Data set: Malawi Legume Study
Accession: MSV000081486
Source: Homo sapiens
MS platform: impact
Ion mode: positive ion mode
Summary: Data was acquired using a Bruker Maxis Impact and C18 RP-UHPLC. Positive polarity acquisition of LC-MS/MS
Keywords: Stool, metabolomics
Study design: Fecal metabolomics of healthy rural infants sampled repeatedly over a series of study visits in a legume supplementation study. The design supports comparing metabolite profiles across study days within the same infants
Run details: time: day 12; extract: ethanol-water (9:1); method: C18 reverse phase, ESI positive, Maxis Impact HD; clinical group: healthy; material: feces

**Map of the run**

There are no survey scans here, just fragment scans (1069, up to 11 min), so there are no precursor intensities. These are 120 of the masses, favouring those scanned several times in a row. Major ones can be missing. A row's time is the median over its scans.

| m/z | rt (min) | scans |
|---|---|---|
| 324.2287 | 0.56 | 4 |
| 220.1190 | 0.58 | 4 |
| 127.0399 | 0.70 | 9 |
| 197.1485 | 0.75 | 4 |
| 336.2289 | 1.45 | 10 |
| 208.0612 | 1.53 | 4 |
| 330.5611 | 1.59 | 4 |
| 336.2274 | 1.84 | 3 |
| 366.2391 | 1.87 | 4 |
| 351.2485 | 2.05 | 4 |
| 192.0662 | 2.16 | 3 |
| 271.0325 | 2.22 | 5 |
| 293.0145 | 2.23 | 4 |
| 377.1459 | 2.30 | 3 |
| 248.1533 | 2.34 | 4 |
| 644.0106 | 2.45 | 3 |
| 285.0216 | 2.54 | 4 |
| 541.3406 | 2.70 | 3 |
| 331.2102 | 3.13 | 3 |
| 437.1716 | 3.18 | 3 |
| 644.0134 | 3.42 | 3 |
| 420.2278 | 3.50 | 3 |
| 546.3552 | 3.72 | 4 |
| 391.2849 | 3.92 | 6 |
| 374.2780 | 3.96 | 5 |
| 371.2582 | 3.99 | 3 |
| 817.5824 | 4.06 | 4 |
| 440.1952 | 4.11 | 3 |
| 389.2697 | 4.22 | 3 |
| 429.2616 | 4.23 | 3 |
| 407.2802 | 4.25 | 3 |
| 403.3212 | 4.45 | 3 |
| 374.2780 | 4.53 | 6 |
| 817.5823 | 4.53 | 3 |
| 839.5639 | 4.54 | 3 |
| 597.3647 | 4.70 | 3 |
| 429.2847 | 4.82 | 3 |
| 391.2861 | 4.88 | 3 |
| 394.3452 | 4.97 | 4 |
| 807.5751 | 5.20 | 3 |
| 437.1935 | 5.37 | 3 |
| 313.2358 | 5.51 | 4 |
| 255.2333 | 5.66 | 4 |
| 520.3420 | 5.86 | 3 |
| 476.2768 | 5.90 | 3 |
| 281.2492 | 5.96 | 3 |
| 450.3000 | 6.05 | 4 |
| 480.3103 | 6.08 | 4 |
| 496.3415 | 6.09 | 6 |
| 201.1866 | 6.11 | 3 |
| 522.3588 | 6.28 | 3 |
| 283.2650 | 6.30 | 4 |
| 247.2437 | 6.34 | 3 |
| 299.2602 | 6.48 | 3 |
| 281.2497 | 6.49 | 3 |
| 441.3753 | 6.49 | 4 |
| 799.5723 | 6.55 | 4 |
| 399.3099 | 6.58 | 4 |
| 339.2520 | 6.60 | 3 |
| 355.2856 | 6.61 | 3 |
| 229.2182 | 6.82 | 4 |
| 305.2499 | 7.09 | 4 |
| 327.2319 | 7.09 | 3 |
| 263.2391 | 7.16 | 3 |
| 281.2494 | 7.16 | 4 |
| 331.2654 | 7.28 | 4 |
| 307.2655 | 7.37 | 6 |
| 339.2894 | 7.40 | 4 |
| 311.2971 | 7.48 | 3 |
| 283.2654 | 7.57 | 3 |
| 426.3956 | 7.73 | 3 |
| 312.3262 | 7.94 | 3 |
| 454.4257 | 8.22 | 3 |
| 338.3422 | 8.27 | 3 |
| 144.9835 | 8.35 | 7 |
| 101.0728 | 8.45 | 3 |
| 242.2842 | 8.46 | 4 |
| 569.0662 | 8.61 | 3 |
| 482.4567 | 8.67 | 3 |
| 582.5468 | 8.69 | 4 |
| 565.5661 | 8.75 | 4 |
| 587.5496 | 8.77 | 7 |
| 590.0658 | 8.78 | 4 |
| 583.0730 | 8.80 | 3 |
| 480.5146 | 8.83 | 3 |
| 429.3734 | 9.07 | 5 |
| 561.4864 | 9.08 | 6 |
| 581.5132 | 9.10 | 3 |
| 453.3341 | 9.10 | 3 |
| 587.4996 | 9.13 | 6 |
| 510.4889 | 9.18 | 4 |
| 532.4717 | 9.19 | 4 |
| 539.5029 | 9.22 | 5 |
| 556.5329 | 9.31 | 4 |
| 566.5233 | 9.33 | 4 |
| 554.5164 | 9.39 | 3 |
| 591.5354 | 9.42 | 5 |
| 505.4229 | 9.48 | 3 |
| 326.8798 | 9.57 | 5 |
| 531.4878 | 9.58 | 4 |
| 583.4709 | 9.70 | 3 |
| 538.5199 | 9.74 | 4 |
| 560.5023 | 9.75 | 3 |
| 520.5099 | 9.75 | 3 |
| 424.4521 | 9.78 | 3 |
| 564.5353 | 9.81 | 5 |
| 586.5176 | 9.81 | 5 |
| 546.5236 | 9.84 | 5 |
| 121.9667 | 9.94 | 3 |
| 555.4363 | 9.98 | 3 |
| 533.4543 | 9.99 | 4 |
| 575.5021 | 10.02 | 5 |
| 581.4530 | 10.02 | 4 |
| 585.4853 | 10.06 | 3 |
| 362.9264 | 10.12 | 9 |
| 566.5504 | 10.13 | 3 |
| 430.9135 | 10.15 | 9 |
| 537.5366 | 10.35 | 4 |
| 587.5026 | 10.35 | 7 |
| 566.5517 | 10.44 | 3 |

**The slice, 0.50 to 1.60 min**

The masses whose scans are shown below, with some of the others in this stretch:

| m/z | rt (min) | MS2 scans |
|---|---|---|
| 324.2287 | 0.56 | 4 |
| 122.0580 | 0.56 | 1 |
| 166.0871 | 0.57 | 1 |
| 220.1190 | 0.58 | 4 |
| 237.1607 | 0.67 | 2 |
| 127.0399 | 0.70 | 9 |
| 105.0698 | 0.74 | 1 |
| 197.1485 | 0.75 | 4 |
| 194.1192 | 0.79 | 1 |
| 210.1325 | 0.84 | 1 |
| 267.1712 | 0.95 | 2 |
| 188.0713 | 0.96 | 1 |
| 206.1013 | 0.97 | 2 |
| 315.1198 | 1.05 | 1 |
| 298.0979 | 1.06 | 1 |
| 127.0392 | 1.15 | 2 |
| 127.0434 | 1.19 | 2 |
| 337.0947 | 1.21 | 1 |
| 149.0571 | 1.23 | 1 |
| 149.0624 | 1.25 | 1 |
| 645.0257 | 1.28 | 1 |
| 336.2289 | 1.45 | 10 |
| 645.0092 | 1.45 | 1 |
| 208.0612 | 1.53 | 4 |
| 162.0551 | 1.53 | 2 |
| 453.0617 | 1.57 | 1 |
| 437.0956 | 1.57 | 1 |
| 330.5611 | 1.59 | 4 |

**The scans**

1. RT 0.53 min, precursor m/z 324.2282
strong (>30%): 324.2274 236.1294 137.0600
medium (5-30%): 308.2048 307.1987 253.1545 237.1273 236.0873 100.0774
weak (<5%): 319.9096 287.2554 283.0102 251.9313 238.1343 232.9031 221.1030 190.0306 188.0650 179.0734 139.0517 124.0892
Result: Likely formula C17H29N3O3 ([M+H]+, ion C17H30N3O3+). This scan alone may not settle the call. Estimated probability 0.89.
Peaks: 100.0774 C5H10NO+; 137.0600 C8H9O2+; 139.0517 C6H7N2O2+; 179.0734 C10H11O3+; 236.1294 C13H18NO3+; 237.1273 C12H17N2O3+; 253.1545 C13H21N2O3+; 324.2274 precursor
Structure candidates for C17H29N3O3 [M+H]+, most likely first: COc1cc(CCC(=O)NCCCNCCCCN)ccc1O (in silico) (0.06); COc1ccc(CCC(=O)NCCCNCCCCN)cc1O (in silico) (0.03); COc1cc(CCC(=O)NCCCCNCCCN)ccc1O (in silico) (0.03); none of these (0.88)

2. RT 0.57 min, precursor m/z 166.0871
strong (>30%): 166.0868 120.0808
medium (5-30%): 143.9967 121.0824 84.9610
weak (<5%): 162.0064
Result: [M+H]+ of C9H11NO2: Phenylalanine, NC(Cc1ccccc1)C(=O)O. Estimated probability 0.92. Likely class: Carboxylic acids and derivatives. This scan alone may not settle the call.
Peaks: 120.0808 C8H10N+ phenylalanine immonium; 166.0868 precursor
Structure candidates for C9H11NO2 [M+H]+, most likely first: Phenylalanine, NC(Cc1ccccc1)C(=O)O (0.92); none of these (0.08)

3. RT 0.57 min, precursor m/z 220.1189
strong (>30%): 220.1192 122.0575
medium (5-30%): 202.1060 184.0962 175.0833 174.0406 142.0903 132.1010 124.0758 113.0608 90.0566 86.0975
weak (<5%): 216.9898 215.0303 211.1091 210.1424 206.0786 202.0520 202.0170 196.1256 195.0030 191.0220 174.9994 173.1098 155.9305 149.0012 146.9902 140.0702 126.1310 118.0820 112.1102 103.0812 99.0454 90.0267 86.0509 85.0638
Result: Tentatively pantothenic acid, CC(C)(CO)C(O)C(=O)NCCC(=O)O (C9H17NO5, [M+H]+). Estimated probability 0.51.
Peaks: 85.0638 C5H9O+; 86.0975 C5H12N+; 90.0566 C3H8NO2+; 99.0454 C5H7O2+; 113.0608 C6H9O2+; 124.0758 C7H10NO+; 132.1010 C6H14NO2+; 140.0702 C7H10NO2+; 184.0962 C9H14NO3+; 220.1192 precursor
Structure candidates for C9H17NO5 [M+H]+, most likely first: pantothenic acid, CC(C)(CO)C(O)C(=O)NCCC(=O)O (0.51); none of these (0.49)

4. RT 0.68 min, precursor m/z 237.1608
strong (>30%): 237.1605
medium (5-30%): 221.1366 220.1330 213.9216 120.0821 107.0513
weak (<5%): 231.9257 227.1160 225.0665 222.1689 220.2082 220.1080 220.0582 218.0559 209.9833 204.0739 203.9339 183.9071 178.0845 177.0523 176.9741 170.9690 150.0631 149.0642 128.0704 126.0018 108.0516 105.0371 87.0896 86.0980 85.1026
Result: Ion formula probably C13H21N2O2+.

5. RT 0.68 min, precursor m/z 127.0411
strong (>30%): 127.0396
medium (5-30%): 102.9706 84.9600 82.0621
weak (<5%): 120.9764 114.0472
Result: Ion formula probably C6H7O3+. This scan alone may not settle the call.

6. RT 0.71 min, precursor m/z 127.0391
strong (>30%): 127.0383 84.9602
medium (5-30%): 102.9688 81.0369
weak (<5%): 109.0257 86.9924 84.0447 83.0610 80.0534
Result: Reads as inorganic or metal-containing ion. Estimated probability 0.80.

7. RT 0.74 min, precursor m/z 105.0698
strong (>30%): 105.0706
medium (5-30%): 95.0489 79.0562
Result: Composition C8H9+; not identified further.

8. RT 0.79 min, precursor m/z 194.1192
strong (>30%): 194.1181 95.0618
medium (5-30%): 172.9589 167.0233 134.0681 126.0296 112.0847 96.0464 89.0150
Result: Ion formula probably C11H16NO2+. This scan alone may not settle the call. Much of the strong signal is not assigned to this ion.

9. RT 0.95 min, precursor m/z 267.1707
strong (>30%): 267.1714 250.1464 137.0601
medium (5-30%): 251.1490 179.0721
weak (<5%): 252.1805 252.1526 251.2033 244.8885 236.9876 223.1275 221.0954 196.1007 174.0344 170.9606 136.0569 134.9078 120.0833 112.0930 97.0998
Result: Tentatively COc1cc(CCC(=O)NCCCCN)ccc1O (C14H22N2O3, [M+H]+). Estimated probability 0.64. Likely class: Phenols.
Peaks: 97.0998 C7H13+; 120.0833 C8H10N+; 137.0601 C8H9O2+; 179.0721 C10H11O3+; 250.1464 C14H20NO3+; 267.1714 precursor
Structure candidates for C14H22N2O3 [M+H]+, most likely first: COc1cc(CCC(=O)NCCCCN)ccc1O (0.64); none of these (0.36)

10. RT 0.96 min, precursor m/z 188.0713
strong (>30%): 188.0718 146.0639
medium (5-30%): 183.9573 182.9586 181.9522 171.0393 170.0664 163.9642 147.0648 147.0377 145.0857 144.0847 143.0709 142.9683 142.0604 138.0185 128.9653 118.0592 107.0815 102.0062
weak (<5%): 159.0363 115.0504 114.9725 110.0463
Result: Composition C11H10NO2+; not identified further.

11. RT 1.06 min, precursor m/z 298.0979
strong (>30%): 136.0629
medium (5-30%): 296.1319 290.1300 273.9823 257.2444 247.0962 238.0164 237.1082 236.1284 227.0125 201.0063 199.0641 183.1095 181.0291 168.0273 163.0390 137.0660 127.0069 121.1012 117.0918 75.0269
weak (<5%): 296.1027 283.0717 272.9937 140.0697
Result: [M+H]+ of C11H15N5O3S; a weak lead is 5'-methylthioadenosine, CSCC1OC(n2cnc3c(N)ncnc32)C(O)C1O or something close to it. Estimated probability 0.56. Likely class: 5'-deoxyribonucleosides.
Peaks: 75.0269 C3H7S+; 117.0918 C6H13O2+; 136.0629 C5H6N5+
Structure candidates for C11H15N5O3S [M+H]+, most likely first: 5'-methylthioadenosine, CSCC1OC(n2cnc3c(N)ncnc32)C(O)C1O (0.48); CSC1C(O)C(CO)OC1n1cnc2c(N)ncnc21 (0.10); CC1(n2cnc3c(N)ncnc32)OC(CO)C(O)C1S (0.05); none of these (0.37)

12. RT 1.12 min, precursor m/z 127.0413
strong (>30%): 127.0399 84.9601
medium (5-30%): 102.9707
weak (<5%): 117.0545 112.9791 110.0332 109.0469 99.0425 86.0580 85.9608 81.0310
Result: Reads as inorganic or metal-containing ion. Estimated probability 0.80.

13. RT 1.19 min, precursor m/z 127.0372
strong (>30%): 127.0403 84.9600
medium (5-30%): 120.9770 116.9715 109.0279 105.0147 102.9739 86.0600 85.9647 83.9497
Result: Reads as inorganic or metal-containing ion. This scan alone may not settle the call. Estimated probability 0.52.

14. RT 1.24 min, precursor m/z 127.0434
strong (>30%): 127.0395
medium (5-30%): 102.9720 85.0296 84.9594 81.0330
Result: Reads as inorganic or metal-containing ion. This scan alone may not settle the call. Estimated probability 0.76.

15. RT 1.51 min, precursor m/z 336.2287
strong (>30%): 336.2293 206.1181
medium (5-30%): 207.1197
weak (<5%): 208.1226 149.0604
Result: Likely formula C18H29N3O3 ([M+H]+, ion C18H30N3O3+). Estimated probability 0.97. Likely class: Phenols.
Peaks: 149.0604 C9H9O2+; 206.1181 C12H16NO2+; 336.2293 precursor
Structure candidates for C18H29N3O3 [M+H]+, most likely first: CC(=O)NCCCCNCCCNC(=O)CCc1ccc(O)cc1 (in silico) (0.22); none of these (0.78)

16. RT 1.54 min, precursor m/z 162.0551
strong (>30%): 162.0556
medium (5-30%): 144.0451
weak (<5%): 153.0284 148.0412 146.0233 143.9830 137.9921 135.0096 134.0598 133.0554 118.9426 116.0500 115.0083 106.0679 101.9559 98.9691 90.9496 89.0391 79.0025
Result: Composition C9H8NO2+; not identified further. May be an in-source fragment. Estimated probability 1.00.
Peaks: 89.0391 C7H5+; 116.0500 C8H6N+; 134.0598 C8H8NO+; 144.0451 C9H6NO+; 148.0412 C8H6NO2+; 162.0556 precursor

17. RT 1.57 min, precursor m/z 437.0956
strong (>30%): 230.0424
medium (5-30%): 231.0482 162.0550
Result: Ion formula probably C20H18N2NaO8+. Estimated probability 0.87.
Peaks: 230.0424 C10H9NNaO4+

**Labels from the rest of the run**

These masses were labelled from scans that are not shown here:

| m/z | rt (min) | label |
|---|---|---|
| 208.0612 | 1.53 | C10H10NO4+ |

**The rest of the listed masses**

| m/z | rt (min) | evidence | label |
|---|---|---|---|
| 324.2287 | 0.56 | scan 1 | probably C17H29N3O3 [M+H]+ |
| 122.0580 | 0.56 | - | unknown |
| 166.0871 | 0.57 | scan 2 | likely Phenylalanine, C9H11NO2 [M+H]+ |
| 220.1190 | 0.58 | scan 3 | tentatively pantothenic acid, C9H17NO5 [M+H]+ |
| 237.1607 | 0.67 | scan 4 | tentatively C13H21N2O2+ |
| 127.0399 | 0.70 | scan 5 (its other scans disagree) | tentatively C6H7O3+ |
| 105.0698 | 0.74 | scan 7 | probably C8H9+ |
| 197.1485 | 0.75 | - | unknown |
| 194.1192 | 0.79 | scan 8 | tentatively C11H16NO2+ (the spectrum may be mixed) |
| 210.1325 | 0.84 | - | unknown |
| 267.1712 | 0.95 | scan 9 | tentatively COc1cc(CCC(=O)NCCCCN)ccc1O, C14H22N2O3 [M+H]+ |
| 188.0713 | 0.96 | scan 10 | probably C11H10NO2+ |
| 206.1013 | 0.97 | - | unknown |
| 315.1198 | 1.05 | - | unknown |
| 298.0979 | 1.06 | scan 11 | tentatively 5'-methylthioadenosine or an isomer, C11H15N5O3S [M+H]+ |
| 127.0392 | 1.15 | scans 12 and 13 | probably an inorganic or metal-containing ion |
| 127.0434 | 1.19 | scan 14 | probably an inorganic or metal-containing ion |
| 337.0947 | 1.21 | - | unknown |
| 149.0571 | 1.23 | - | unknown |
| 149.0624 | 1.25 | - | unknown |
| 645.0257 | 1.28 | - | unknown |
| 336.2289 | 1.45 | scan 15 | probably C18H29N3O3 [M+H]+ |
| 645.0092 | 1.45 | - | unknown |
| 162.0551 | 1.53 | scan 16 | C9H8NO2+ |
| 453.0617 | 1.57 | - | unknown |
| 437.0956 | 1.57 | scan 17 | tentatively C20H18N2NaO8+ |
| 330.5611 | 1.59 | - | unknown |